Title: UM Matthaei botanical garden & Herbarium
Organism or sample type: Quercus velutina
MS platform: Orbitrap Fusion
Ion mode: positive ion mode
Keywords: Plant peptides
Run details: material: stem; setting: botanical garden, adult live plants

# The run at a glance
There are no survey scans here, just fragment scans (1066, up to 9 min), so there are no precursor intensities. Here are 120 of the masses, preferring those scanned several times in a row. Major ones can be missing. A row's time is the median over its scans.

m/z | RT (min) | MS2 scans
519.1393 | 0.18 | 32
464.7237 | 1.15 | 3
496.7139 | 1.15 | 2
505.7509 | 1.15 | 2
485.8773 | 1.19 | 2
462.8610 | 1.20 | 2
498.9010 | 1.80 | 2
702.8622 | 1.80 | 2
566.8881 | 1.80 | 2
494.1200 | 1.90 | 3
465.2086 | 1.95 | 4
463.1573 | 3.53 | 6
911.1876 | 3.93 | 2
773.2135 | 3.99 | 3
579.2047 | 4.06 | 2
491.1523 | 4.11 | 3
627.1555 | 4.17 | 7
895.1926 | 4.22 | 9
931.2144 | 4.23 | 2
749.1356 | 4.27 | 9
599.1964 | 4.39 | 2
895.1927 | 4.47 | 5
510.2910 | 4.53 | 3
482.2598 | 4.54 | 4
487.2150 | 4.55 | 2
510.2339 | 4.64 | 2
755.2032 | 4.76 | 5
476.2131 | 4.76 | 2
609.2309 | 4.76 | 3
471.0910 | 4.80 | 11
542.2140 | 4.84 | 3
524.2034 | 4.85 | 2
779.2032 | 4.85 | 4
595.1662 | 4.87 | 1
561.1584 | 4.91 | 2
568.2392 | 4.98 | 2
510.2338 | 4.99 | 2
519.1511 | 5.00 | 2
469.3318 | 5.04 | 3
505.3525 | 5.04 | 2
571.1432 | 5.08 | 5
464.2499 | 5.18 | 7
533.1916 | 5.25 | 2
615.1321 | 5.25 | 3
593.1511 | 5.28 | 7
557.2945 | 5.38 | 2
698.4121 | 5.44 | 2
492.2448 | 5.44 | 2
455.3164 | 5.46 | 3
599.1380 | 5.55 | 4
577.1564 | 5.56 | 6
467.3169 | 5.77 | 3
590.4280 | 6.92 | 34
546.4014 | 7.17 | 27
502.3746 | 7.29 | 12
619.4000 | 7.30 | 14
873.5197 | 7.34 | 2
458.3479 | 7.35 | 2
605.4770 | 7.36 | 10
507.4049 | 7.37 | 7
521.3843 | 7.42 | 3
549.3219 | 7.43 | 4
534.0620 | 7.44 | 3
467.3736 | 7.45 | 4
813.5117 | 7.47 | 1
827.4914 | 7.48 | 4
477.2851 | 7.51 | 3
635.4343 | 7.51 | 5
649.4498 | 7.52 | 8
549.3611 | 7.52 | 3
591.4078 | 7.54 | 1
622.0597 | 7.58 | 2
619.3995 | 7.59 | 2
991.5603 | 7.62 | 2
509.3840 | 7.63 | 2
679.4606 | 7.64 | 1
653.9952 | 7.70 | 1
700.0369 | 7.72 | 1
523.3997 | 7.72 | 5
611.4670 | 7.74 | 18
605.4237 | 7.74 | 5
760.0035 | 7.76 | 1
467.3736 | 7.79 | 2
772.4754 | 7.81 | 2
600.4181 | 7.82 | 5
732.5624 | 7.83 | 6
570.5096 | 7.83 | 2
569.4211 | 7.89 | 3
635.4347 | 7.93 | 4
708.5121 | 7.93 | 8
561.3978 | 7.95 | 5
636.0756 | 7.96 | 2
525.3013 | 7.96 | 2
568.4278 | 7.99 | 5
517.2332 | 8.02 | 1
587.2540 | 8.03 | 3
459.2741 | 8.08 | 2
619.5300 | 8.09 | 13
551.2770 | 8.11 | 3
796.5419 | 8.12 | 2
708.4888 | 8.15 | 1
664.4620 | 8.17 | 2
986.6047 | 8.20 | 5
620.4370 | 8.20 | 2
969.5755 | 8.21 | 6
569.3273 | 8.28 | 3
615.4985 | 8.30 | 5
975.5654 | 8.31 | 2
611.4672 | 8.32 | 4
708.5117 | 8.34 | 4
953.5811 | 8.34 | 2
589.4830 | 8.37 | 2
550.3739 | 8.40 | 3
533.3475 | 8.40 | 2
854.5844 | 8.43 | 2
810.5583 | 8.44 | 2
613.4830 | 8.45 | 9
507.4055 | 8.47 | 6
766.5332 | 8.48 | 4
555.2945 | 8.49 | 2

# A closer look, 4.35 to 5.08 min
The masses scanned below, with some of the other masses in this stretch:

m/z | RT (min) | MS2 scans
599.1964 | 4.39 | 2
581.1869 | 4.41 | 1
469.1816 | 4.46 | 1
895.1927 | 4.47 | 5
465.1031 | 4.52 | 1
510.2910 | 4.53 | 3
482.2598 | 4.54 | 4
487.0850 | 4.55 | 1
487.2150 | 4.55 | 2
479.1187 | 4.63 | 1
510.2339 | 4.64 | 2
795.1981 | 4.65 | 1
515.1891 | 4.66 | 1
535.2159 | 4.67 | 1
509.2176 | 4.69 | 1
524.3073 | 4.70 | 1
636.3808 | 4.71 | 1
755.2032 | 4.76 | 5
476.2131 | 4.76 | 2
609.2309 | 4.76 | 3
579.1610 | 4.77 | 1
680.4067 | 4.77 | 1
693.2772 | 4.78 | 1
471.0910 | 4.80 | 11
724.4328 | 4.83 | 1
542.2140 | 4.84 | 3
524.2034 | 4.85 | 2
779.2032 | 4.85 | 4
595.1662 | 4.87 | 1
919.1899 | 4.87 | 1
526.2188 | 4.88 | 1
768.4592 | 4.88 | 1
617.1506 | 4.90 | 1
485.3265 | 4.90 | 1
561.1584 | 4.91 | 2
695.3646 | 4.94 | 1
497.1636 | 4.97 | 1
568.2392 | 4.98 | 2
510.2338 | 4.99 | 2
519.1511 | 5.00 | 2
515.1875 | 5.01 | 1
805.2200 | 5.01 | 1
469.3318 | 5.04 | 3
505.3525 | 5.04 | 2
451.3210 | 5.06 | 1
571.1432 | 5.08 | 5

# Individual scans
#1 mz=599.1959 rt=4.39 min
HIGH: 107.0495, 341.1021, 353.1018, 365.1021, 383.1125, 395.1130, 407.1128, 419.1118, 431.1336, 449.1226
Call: Tentatively Phloretin + C-Hex, C-Hex, O=C(CCc1ccc(O)cc1)c1c(O)c(C2OC(CO)C(O)C(O)C2O)c(O)c(C2OC(CO)C(O)C(O)C2O)c1O (C27H34O15, [M+H]+).
Ranked candidates for C27H34O15 [M+H]+: Phloretin + C-Hex, C-Hex, O=C(CCc1ccc(O)cc1)c1c(O)c(C2OC(CO)C(O)C(O)C2O)c(O)c(C2OC(CO)C(O)C(O)C2O)c1O, p=52%; O=C(CCc1cc(C2OC(CO)C(O)C(O)C2O)c(O)c(C2OC(CO)C(O)C(O)C2O)c1)c1c(O)cc(O)cc1O, p=3%; none of these, p=45%
Assigned peaks: m/z 449.1226 C25H21O8+; m/z 431.1336 C22H23O9+; m/z 419.1118 C24H19O7+; m/z 341.1021 C19H17O6+; m/z 107.0495 C7H7O+

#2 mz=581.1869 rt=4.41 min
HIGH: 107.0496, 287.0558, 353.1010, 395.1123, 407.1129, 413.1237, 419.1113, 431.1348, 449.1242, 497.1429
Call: Appears at about the same time as scan 1, and together they fit one molecule, C27H34O15, as [M+H]+ there and [M+H-H2O]+ here. That would make the ion C27H33O14+.
Ranked candidates for C27H34O15 [M+H-H2O]+: Phloretin + C-Hex, C-Hex, O=C(CCc1ccc(O)cc1)c1c(O)c(C2OC(CO)C(O)C(O)C2O)c(O)c(C2OC(CO)C(O)C(O)C2O)c1O, p=10%; none of these, p=90%
Assigned peaks: m/z 497.1429 C26H25O10+; m/z 449.1242 C25H21O8+; m/z 431.1348 C22H23O9+; m/z 419.1113 C24H19O7+; m/z 413.1237 C22H21O8+; m/z 353.1010 C20H17O6+; m/z 287.0558 C15H11O6+; m/z 107.0496 C7H7O+

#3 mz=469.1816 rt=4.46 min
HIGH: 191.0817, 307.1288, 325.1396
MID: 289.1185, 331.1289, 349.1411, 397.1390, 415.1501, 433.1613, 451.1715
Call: Ion formula probably C21H29N2O10+.
Assigned peaks: m/z 451.1715 C21H27N2O9+ (loss of H2O); m/z 433.1613 C21H25N2O8+ (loss of 2 H2O); m/z 415.1501 C21H23N2O7+ (loss of 3 H2O); m/z 397.1390 C21H21N2O6+; m/z 349.1411 C17H21N2O6+; m/z 331.1289 C17H19N2O5+; m/z 325.1396 C15H21N2O6+; m/z 307.1288 C15H19N2O5+; m/z 289.1185 C15H17N2O4+; m/z 191.0817 C10H11N2O2+

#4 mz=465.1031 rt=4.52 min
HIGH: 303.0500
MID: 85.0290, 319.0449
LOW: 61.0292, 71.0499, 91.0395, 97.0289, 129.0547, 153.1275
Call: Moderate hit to Hyperoside, O=c1c(OC2OC(CO)C(O)C(O)C2O)c(-c2ccc(O)c(O)c2)oc2cc(O)cc(O)c12; C21H20O12 as [M+H]+. The formula is firmer than the structure. Could also be Spiraeoside (O=c1c(O)c(-c2ccc(OC3OC(CO)C(O)C(O)C3O)c(O)c2)oc2cc(O)cc(O)c12).
Assigned peaks: m/z 303.0500 C15H11O7+; m/z 97.0289 C5H5O2+; m/z 91.0395 C3H7O3+; m/z 85.0290 C4H5O2+; m/z 61.0292 C2H5O2+

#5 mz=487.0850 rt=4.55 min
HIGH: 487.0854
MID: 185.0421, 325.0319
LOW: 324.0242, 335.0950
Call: Elutes with scan 4, and together they fit one molecule, C21H20O12, as [M+H]+ there and [M+Na]+ here. [M+Na]+ of C21H20O12; a weak lead is Hyperoside, O=c1c(OC2OC(CO)C(O)C(O)C2O)c(-c2ccc(O)c(O)c2)oc2cc(O)cc(O)c12 or something close to it.
Assigned peaks: m/z 487.0854 precursor; m/z 325.0319 C15H10NaO7+; m/z 324.0242 C15H9NaO7+•; m/z 185.0421 C6H10NaO5+

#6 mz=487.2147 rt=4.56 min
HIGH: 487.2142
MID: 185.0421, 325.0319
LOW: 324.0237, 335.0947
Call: Ion formula probably C21H36NaO11+. This scan alone may not settle the call.

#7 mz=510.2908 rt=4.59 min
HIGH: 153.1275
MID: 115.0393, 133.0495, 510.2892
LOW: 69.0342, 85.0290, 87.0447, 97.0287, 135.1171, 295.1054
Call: Ion formula probably C23H44NO11+.
Assigned peaks: m/z 510.2892 precursor; m/z 153.1275 C10H17O+; m/z 135.1171 C10H15+; m/z 133.0495 C5H9O4+; m/z 115.0393 C5H7O3+; m/z 97.0287 C5H5O2+; m/z 87.0447 C4H7O2+

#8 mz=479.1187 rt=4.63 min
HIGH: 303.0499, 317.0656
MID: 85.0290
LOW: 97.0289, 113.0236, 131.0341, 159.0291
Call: Ion formula C22H23O12+; adduct and structure open.
Assigned peaks: m/z 317.0656 C16H13O7+; m/z 303.0499 C15H11O7+; m/z 113.0236 C5H5O3+; m/z 85.0290 C4H5O2+

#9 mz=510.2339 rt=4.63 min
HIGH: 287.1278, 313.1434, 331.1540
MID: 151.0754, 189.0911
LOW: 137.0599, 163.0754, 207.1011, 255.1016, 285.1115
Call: [M+NH4]+ of C25H32O10; a weak lead is COc1cc(C2Oc3c(OC)cc(CCCO)cc3C2COC2OCC(O)C(O)C2O)ccc1O or something close to it. Class: 2-arylbenzofuran flavonoids.
Ranked candidates for C25H32O10 [M+NH4]+: COc1cc(C2Oc3c(OC)cc(CCCO)cc3C2COC2OCC(O)C(O)C2O)ccc1O, p=9%; COc1cc(C2Oc3c(OC)cc(CCCO)cc3C2COC2OC(CO)C(O)C2O)ccc1O, p=3%; none of these, p=88%
Assigned peaks: m/z 331.1540 C19H23O5+; m/z 313.1434 C19H21O4+; m/z 287.1278 C17H19O4+; m/z 285.1115 C17H17O4+; m/z 255.1016 C16H15O3+; m/z 189.0911 C12H13O2+; m/z 151.0754 C9H11O2+; m/z 137.0599 C8H9O2+

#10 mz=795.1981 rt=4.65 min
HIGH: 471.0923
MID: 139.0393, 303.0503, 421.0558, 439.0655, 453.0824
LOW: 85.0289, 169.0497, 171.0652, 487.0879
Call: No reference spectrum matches. Formula: undetermined. Precursor loses C12H20O10 to 471.0923. Fragments with one fitting formula: 139.0393 C7H7O3+.

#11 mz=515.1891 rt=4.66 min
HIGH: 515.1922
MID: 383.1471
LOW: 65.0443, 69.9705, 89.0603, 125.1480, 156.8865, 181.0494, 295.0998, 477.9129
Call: Comes out with scan 9, and the two masses fit one molecule, C25H32O10, as [M+NH4]+ there and [M+Na]+ here. The ion is then C25H32NaO10+.
Assigned peaks: m/z 515.1922 precursor; m/z 383.1471 C20H24NaO6+; m/z 295.0998 C9H20NaO9+; m/z 181.0494 C9H9O4+; m/z 89.0603 C4H9O2+

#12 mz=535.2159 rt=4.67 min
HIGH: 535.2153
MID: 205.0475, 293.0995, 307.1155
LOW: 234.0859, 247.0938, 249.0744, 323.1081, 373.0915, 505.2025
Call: Likely COc1cc(C(O)C(CO)Oc2c(OC)cc(CCCO)cc2OC)cc(OC)c1OC(CO)CO (C25H36O11, [M+Na]+).
Ranked candidates for C25H36O11 [M+Na]+: COc1cc(C(O)C(CO)Oc2c(OC)cc(CCCO)cc2OC)cc(OC)c1OC(CO)CO, p=71%; none of these, p=29%
Assigned peaks: m/z 535.2153 precursor; m/z 505.2025 C24H34NaO10+ (loss of CH2O); m/z 373.0915 C17H18NaO8+; m/z 307.1155 C14H20NaO6+; m/z 293.0995 C13H18NaO6+; m/z 249.0744 C11H14NaO5+; m/z 247.0938 C12H16NaO4+; m/z 234.0859 C11H15NaO4+•; m/z 205.0475 C9H10NaO4+

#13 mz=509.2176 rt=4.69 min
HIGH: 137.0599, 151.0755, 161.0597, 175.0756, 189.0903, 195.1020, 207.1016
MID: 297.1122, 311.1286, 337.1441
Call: Ion C29H33O8+, likely [M+H]+ of C29H32O8; structure open.
Assigned peaks: m/z 337.1441 C21H21O4+; m/z 311.1286 C19H19O4+; m/z 297.1122 C18H17O4+; m/z 207.1016 C12H15O3+; m/z 195.1020 C11H15O3+; m/z 189.0903 C12H13O2+; m/z 175.0756 C11H11O2+; m/z 161.0597 C10H9O2+; m/z 151.0755 C9H11O2+; m/z 137.0599 C8H9O2+

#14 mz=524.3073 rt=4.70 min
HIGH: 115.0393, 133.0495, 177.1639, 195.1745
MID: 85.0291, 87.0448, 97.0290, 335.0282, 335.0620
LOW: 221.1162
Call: [M+NH4]+ of C24H42O11; a weak lead is CC(O)C=CC1C(C)CC(OC2OC(COC3OCC(O)(CO)C3O)C(O)C(O)C2O)CC1(C)C or something close to it. Class: Prenol lipids.
Assigned peaks: m/z 195.1745 C13H23O+; m/z 177.1639 C13H21+; m/z 133.0495 C5H9O4+; m/z 115.0393 C5H7O3+; m/z 97.0290 C5H5O2+; m/z 87.0448 C4H7O2+; m/z 85.0291 C4H5O2+

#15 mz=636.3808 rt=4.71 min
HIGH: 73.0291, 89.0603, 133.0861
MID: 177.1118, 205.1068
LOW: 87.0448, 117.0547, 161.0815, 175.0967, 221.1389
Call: Ion C27H58NO15+, likely [M+NH4]+ of C27H54O15; structure open. Class: Carboxylic acids and derivatives.
Ranked candidates for C27H54O15 [M+NH4]+: O=C(O)CCOCCOCCOCCOCCOCCOCCOCCOCCOCCOCCOCCOCCO, p=16%; O=COCCOCCOCCOCCOCCOCCOCCOCCOCCOCCOCCOCCOCCO (in silico), p=11%; COC(=O)COCCOCCOCCOCCOCCOCCOCCOCCOCCOCCOCCOCCO, p=7%; none of these, p=66%
Assigned peaks: m/z 205.1068 C9H17O5+; m/z 177.1118 C8H17O4+; m/z 133.0861 C6H13O3+; m/z 117.0547 C5H9O3+; m/z 89.0603 C4H9O2+; m/z 87.0448 C4H7O2+; m/z 73.0291 C3H5O2+

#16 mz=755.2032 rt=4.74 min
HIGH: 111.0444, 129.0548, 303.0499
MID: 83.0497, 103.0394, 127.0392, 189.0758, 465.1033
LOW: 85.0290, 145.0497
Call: Ion formula C33H39O20+; adduct and structure open. Class: Flavonoids.
Assigned peaks: m/z 465.1033 C21H21O12+; m/z 303.0499 C15H11O7+; m/z 189.0758 C8H13O5+; m/z 145.0497 C6H9O4+; m/z 129.0548 C6H9O3+; m/z 127.0392 C6H7O3+; m/z 111.0444 C6H7O2+; m/z 103.0394 C4H7O3+; m/z 85.0290 C4H5O2+; m/z 83.0497 C5H7O+

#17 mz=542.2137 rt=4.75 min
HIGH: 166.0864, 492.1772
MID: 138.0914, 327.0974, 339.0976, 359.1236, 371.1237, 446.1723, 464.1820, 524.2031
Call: Ion C27H32N3O9+, likely [M+H]+ of C27H31N3O9; structure open.
Assigned peaks: m/z 524.2031 C27H30N3O8+ (loss of H2O); m/z 492.1772 C26H26N3O7+; m/z 464.1820 C25H26N3O6+ (loss of C2H6O3); m/z 446.1723 C25H24N3O5+; m/z 371.1237 C19H19N2O6+; m/z 359.1236 C18H19N2O6+; m/z 339.0976 C18H15N2O5+; m/z 327.0974 C17H15N2O5+; m/z 166.0864 C9H12NO2+; m/z 138.0914 C8H12NO+

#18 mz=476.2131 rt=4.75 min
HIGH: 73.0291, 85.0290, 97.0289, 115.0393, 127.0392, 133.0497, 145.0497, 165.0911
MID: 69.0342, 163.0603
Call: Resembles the [M+NH4]+ spectrum of Phenylethyl primeveroside (OC1COC(OCC2OC(OCCc3ccccc3)C(O)C(O)C2O)C(O)C1O, m/z 434.2021); the precursor differs by +C2H2O. That gives C21H30O11 ([M+NH4]+). The scaffold is a hypothesis.
Assigned peaks: m/z 165.0911 C10H13O2+; m/z 163.0603 C6H11O5+; m/z 145.0497 C6H9O4+; m/z 133.0497 C5H9O4+; m/z 127.0392 C6H7O3+; m/z 115.0393 C5H7O3+; m/z 97.0289 C5H5O2+; m/z 85.0290 C4H5O2+; m/z 73.0291 C3H5O2+; m/z 69.0342 C4H5O+

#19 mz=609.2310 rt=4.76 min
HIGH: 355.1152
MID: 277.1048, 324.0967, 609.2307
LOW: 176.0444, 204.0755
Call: Ion C31H38NaO11+, likely [M+Na]+ of C31H38O11; structure open.
Assigned peaks: m/z 609.2307 precursor; m/z 355.1152 C18H20NaO6+; m/z 324.0967 C17H17NaO5+•; m/z 277.1048 C13H18NaO5+

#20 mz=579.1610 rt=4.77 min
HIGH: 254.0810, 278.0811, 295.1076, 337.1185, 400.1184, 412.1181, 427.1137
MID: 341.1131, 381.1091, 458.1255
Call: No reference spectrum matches. Candidate ion formulas, none certain: C29H27N2O11+, score 0.33.

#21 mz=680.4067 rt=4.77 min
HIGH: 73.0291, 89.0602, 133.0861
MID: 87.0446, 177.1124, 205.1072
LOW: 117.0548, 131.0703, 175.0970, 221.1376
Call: Ion C29H62NO16+, likely [M+NH4]+ of C29H58O16; structure open. Class: Carboxylic acids and derivatives.
Ranked candidates for C29H58O16 [M+NH4]+: O=COCCOCCOCCOCCOCCOCCOCCOCCOCCOCCOCCOCCOCCOCCO (in silico), p=18%; O=C(O)CCOCCOCCOCCOCCOCCOCCOCCOCCOCCOCCOCCOCCOCCO, p=7%; COC(=O)COCCOCCOCCOCCOCCOCCOCCOCCOCCOCCOCCOCCOCCO, p=4%; none of these, p=71%
Assigned peaks: m/z 205.1072 C9H17O5+; m/z 177.1124 C8H17O4+; m/z 133.0861 C6H13O3+; m/z 117.0548 C5H9O3+; m/z 89.0602 C4H9O2+; m/z 87.0446 C4H7O2+; m/z 73.0291 C3H5O2+

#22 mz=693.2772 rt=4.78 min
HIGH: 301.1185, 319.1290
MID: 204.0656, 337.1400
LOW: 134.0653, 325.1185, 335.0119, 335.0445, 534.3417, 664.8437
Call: Ion C35H41N4O11+, likely [M+H]+ of C35H40N4O11; structure open. Class: Tetrapyrroles and derivatives.
Ranked candidates for C35H40N4O11 [M+H]+: COC(=O)C1C(=O)c2c([nH]c(Cc3[nH]c(C=O)c(C)c3CCO)c2C)C1c1[nH]c(C=C2NC(=O)C(C(O)CO)=C2CO)c(C)c1CCC(=O)O (in silico), p=11%; none of these, p=89%
Assigned peaks: m/z 337.1400 C16H21N2O6+; m/z 325.1185 C18H17N2O4+; m/z 319.1290 C16H19N2O5+; m/z 301.1185 C16H17N2O4+; m/z 204.0656 C11H10NO3+

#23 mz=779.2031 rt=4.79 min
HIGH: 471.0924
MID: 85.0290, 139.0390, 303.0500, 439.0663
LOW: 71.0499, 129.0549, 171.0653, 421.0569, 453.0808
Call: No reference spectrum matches. Formula: undetermined. Fragments with one fitting formula: 85.0290 C4H5O2+, 71.0499 C4H7O+.

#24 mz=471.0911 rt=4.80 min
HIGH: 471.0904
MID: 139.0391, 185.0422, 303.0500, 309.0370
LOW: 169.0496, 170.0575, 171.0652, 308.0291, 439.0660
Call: [M+Na]+ of C21H20O11: Kaempferol-3-O-glucoside, O=c1c(OC2OC(CO)C(O)C(O)C2O)c(-c2ccc(O)cc2)oc2cc(O)cc(O)c12, or an isomer much like it. Class: Flavonoids.
Ranked candidates for C21H20O11 [M+Na]+: Kaempferol-3-O-glucoside, O=c1c(OC2OC(CO)C(O)C(O)C2O)c(-c2ccc(O)cc2)oc2cc(O)cc(O)c12, p=17%; none of these, p=83%
Assigned peaks: m/z 471.0904 precursor; m/z 439.0660 C20H16NaO10+ (loss of CH4O); m/z 309.0370 C15H10NaO6+; m/z 308.0291 C15H9NaO6+•; m/z 303.0500 C15H11O7+; m/z 185.0422 C6H10NaO5+; m/z 171.0652 C8H11O4+; m/z 170.0575 C8H10O4+•; m/z 169.0496 C8H9O4+; m/z 139.0391 C7H7O3+

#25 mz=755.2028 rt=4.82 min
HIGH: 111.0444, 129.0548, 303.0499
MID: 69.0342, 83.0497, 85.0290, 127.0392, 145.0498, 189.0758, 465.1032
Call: Ion formula C33H39O20+; adduct and structure open. Class: Flavonoids.
Assigned peaks: m/z 465.1032 C21H21O12+; m/z 303.0499 C15H11O7+; m/z 189.0758 C8H13O5+; m/z 145.0498 C6H9O4+; m/z 129.0548 C6H9O3+; m/z 127.0392 C6H7O3+; m/z 111.0444 C6H7O2+; m/z 85.0290 C4H5O2+; m/z 83.0497 C5H7O+; m/z 69.0342 C4H5O+

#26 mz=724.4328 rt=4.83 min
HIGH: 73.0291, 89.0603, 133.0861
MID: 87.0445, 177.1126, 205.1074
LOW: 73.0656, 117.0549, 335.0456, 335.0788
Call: Ion C31H66NO17+, likely [M+NH4]+ of C31H62O17; structure open. Class: Carboxylic acids and derivatives.
Ranked candidates for C31H62O17 [M+NH4]+: O=C(O)CCOCCOCCOCCOCCOCCOCCOCCOCCOCCOCCOCCOCCOCCOCCO, p=15%; O=COCCOCCOCCOCCOCCOCCOCCOCCOCCOCCOCCOCCOCCOCCOCCO (in silico), p=10%; COC(=O)COCCOCCOCCOCCOCCOCCOCCOCCOCCOCCOCCOCCOCCOCCO, p=8%; none of these, p=67%
Assigned peaks: m/z 335.0456 C8H15O14+; m/z 205.1074 C9H17O5+; m/z 177.1126 C8H17O4+; m/z 133.0861 C6H13O3+; m/z 117.0549 C5H9O3+; m/z 89.0603 C4H9O2+; m/z 87.0445 C4H7O2+; m/z 73.0656 C4H9O+; m/z 73.0291 C3H5O2+

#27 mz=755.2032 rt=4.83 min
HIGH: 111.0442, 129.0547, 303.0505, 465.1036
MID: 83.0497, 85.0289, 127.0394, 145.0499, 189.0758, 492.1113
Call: Ion C33H39O20+, likely [M+H]+ of C33H38O20; structure open. Class: Flavonoids.
Assigned peaks: m/z 465.1036 C21H21O12+; m/z 303.0505 C15H11O7+; m/z 189.0758 C8H13O5+; m/z 145.0499 C6H9O4+; m/z 129.0547 C6H9O3+; m/z 127.0394 C6H7O3+; m/z 111.0442 C6H7O2+; m/z 85.0289 C4H5O2+; m/z 83.0497 C5H7O+

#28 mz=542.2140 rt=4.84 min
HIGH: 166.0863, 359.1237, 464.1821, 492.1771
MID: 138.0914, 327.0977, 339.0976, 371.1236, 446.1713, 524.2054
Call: Ion C27H32N3O9+, likely [M+H]+ of C27H31N3O9; structure open.
Assigned peaks: m/z 524.2054 C27H30N3O8+ (loss of H2O); m/z 492.1771 C26H26N3O7+; m/z 464.1821 C25H26N3O6+ (loss of C2H6O3); m/z 446.1713 C25H24N3O5+; m/z 371.1236 C19H19N2O6+; m/z 359.1237 C18H19N2O6+; m/z 339.0976 C18H15N2O5+; m/z 327.0977 C17H15N2O5+; m/z 166.0863 C9H12NO2+; m/z 138.0914 C8H12NO+

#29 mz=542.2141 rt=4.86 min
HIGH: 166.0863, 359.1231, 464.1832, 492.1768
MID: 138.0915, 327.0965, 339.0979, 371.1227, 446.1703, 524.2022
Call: Ion C27H32N3O9+, likely [M+H]+ of C27H31N3O9; structure open.
Assigned peaks: m/z 524.2022 C27H30N3O8+ (loss of H2O); m/z 492.1768 C26H26N3O7+; m/z 464.1832 C25H26N3O6+ (loss of C2H6O3); m/z 446.1703 C25H24N3O5+; m/z 371.1227 C19H19N2O6+; m/z 359.1231 C18H19N2O6+; m/z 339.0979 C18H15N2O5+; m/z 327.0965 C17H15N2O5+; m/z 166.0863 C9H12NO2+; m/z 138.0915 C8H12NO+

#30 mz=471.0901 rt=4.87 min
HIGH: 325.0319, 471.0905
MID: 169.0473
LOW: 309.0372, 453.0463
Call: C21H20O11, seen as [M+Na]+. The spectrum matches quercitrin, c1cc(O)c(O)cc1-c1oc2cc(O)cc(O)c2c(=O)c1OC1OC(C)C(O)C(O)C1O (MSI level 2). Isomers are not excluded. (Phenylpropanoids and polyketides / Flavonoids).
Assigned peaks: m/z 471.0905 precursor; m/z 325.0319 C15H10NaO7+; m/z 309.0372 C15H10NaO6+; m/z 169.0473 C6H10NaO4+

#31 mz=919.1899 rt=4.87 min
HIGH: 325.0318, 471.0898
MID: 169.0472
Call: Elutes with scan 24, and the two masses fit one molecule, C21H20O11, as [M+Na]+ there and [2M+Na]+ here. That would make the ion C42H40NaO22+.
Assigned peaks: m/z 471.0898 C21H20NaO11+; m/z 325.0318 C15H10NaO7+; m/z 169.0472 C6H10NaO4+

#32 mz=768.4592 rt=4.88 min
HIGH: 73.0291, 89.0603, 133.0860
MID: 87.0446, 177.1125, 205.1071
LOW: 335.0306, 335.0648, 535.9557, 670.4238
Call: Ion C33H70NO18+, likely [M+NH4]+ of C33H66O18; structure open.
Ranked candidates for C33H66O18 [M+NH4]+: O=C(O)CCOCCOCCOCCOCCOCCOCCOCCOCCOCCOCCOCCOCCOCCOCCOCCO, p=20%; COC(=O)COCCOCCOCCOCCOCCOCCOCCOCCOCCOCCOCCOCCOCCOCCOCCO, p=11%; O=COCCOCCOCCOCCOCCOCCOCCOCCOCCOCCOCCOCCOCCOCCOCCOCCO (in silico), p=9%; none of these, p=60%
Assigned peaks: m/z 205.1071 C9H17O5+; m/z 177.1125 C8H17O4+; m/z 133.0860 C6H13O3+; m/z 89.0603 C4H9O2+; m/z 87.0446 C4H7O2+; m/z 73.0291 C3H5O2+

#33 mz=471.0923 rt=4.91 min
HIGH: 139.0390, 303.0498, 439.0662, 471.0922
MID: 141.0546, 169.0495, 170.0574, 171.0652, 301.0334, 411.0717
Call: Ion formula probably C23H19O11+.
Assigned peaks: m/z 471.0922 precursor; m/z 439.0662 C22H15O10+ (loss of CH4O); m/z 411.0717 C21H15O9+ (loss of C2H4O2); m/z 303.0498 C15H11O7+; m/z 301.0334 C15H9O7+; m/z 171.0652 C8H11O4+; m/z 170.0574 C8H10O4+•; m/z 169.0495 C8H9O4+; m/z 141.0546 C7H9O3+; m/z 139.0390 C7H7O3+

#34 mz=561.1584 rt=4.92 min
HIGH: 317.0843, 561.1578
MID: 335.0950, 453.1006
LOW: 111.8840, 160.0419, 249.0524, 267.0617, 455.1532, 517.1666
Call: Ion C25H30NaO13+, likely [M+Na]+ of C25H30O13; structure open.
Ranked candidates for C25H30O13 [M+Na]+: O=C(OCc1ccccc1)c1c(O)cccc1OC1OC(COC2OCC(O)C(O)C2O)C(O)C(O)C1O (in silico), p=15%; O=C(OCc1ccccc1)c1c(O)cccc1OC1OC(COC2OCC(O)(CO)C2O)C(O)C(O)C1O, p=8%; none of these, p=77%
Assigned peaks: m/z 561.1578 precursor; m/z 517.1666 C24H30NaO11+ (loss of CO2); m/z 453.1006 C18H22NaO12+; m/z 335.0950 C11H20NaO10+; m/z 317.0843 C11H18NaO9+; m/z 267.0617 C14H12NaO4+; m/z 249.0524 C14H10NaO3+

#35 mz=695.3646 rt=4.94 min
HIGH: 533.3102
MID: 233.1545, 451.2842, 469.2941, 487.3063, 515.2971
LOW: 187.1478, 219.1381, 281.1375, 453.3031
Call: Ion C36H55O13+, likely [M+H]+ of C36H54O13; structure open.
Assigned peaks: m/z 533.3102 C30H45O8+; m/z 487.3063 C29H43O6+; m/z 469.2941 C29H41O5+; m/z 451.2842 C29H39O4+; m/z 281.1375 C15H21O5+; m/z 233.1545 C15H21O2+; m/z 219.1381 C14H19O2+; m/z 187.1478 C14H19+

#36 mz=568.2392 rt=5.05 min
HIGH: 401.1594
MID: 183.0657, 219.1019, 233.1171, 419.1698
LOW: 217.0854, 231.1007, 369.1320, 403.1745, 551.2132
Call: Ion C27H38NO12+, likely [M+NH4]+ of C27H34O12; structure open.
Assigned peaks: m/z 419.1698 C22H27O8+; m/z 403.1745 C22H27O7+; m/z 401.1594 C22H25O7+; m/z 233.1171 C14H17O3+; m/z 231.1007 C14H15O3+; m/z 219.1019 C13H15O3+; m/z 217.0854 C13H13O3+; m/z 183.0657 C9H11O4+

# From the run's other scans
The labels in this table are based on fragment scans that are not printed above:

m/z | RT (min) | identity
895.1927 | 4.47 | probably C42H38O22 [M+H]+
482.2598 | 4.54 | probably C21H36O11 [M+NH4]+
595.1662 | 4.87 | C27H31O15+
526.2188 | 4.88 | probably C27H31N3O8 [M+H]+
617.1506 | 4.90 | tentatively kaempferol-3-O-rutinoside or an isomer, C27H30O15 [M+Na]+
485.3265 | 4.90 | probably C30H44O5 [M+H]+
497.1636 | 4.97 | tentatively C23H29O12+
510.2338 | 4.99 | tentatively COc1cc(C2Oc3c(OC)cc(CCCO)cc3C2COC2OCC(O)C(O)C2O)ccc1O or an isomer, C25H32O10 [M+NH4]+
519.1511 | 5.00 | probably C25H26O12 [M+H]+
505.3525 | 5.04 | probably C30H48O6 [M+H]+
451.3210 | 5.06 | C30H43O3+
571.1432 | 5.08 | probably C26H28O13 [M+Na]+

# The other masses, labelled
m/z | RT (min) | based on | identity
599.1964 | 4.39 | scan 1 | tentatively Phloretin + C-Hex, C-Hex, C27H34O15 [M+H]+
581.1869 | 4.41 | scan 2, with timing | probably [M+H-H2O]+ of the molecule that gives 599.1964 (tentatively Phloretin + C-Hex, C-Hex)
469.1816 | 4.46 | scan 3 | tentatively C21H29N2O10+
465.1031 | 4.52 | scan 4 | tentatively Hyperoside or an isomer, C21H20O12 [M+H]+
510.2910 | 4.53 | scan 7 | tentatively C23H44NO11+
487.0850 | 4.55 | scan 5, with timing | probably [M+Na]+ of the molecule that gives 465.1031 (tentatively Hyperoside or an isomer)
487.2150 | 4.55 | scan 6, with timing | probably [M+Na]+ of the molecule that gives 482.2598 (C21H36O11)
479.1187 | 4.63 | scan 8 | C22H23O12+
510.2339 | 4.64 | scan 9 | tentatively COc1cc(C2Oc3c(OC)cc(CCCO)cc3C2COC2OCC(O)C(O)C2O)ccc1O or an isomer, C25H32O10 [M+NH4]+
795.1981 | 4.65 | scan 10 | unlabelled
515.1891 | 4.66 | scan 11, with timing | probably [M+Na]+ of the molecule that gives 510.2339 (C25H32O10)
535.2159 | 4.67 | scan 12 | likely COc1cc(C(O)C(CO)Oc2c(OC)cc(CCCO)cc2OC)cc(OC)c1OC(CO)CO, C25H36O11 [M+Na]+
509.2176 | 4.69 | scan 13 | probably C29H32O8 [M+H]+
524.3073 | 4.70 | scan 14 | tentatively CC(O)C=CC1C(C)CC(OC2OC(COC3OCC(O)(CO)C3O)C(O)C(O)C2O)CC1(C)C or an isomer, C24H42O11 [M+NH4]+
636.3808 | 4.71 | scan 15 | probably C27H54O15 [M+NH4]+
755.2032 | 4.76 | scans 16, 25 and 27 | probably C33H38O20 [M+H]+
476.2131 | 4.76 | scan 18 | probably C21H30O11 [M+NH4]+
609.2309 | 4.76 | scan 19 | probably C31H38O11 [M+Na]+
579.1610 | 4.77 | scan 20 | unlabelled
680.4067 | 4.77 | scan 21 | probably C29H58O16 [M+NH4]+
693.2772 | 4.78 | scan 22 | probably C35H40N4O11 [M+H]+
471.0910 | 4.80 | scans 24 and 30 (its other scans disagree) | Kaempferol-3-O-glucoside or an isomer, C21H20O11 [M+Na]+
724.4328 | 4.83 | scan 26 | probably C31H62O17 [M+NH4]+
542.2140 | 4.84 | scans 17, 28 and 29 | probably C27H31N3O9 [M+H]+
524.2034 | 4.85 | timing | probably [M+H-H2O]+ of the molecule that gives 542.2140 (C27H31N3O9)
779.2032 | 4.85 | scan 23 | unlabelled
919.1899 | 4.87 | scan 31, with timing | probably [2M+Na]+ of the molecule that gives 471.0910 (Kaempferol-3-O-glucoside or an isomer)
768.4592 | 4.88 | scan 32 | probably C33H66O18 [M+NH4]+
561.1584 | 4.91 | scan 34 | probably C25H30O13 [M+Na]+
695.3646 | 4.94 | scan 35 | probably C36H54O13 [M+H]+
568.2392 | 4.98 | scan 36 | probably C27H34O12 [M+NH4]+
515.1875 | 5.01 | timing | probably [M+Na]+ of the molecule that gives 510.2338 (C25H32O10)
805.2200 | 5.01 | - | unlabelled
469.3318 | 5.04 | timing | probably [M+H-2H2O]+ of the molecule that gives 505.3525 (C30H48O6)

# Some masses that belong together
- At 4.39 min, 2 masses probably come from one molecule, tentatively Phloretin + C-Hex, C-Hex (C27H34O15): 599.1964 [M+H]+ and 581.1869 [M+H-H2O]+.
- At 4.52 min, 2 masses probably come from one molecule, tentatively Hyperoside or an isomer (C21H20O12): 465.1031 [M+H]+ and 487.0850 [M+Na]+.
- At 4.54 min, 2 masses probably come from one molecule, C21H36O11: 482.2598 [M+NH4]+ and 487.2150 [M+Na]+.
- At 4.64 min, 2 masses probably come from one molecule, tentatively COc1cc(C2Oc3c(OC)cc(CCCO)cc3C2COC2OCC(O)C(O)C2O)ccc1O or an isomer (C25H32O10): 510.2339 [M+NH4]+ and 515.1891 [M+Na]+.
- At 4.80 min, 2 masses probably come from one molecule, Kaempferol-3-O-glucoside or an isomer (C21H20O11): 471.0910 [M+Na]+ and 919.1899 [2M+Na]+.
- At 4.84 min, 2 masses probably come from one molecule, C27H31N3O9: 542.2140 [M+H]+ and 524.2034 [M+H-H2O]+.
- At 4.99 min, 2 masses probably come from one molecule, tentatively COc1cc(C2Oc3c(OC)cc(CCCO)cc3C2COC2OCC(O)C(O)C2O)ccc1O or an isomer (C25H32O10): 510.2338 [M+NH4]+ and 515.1875 [M+Na]+.
- At 5.04 min, 2 masses probably come from one molecule, C30H48O6: 505.3525 [M+H]+ and 469.3318 [M+H-2H2O]+.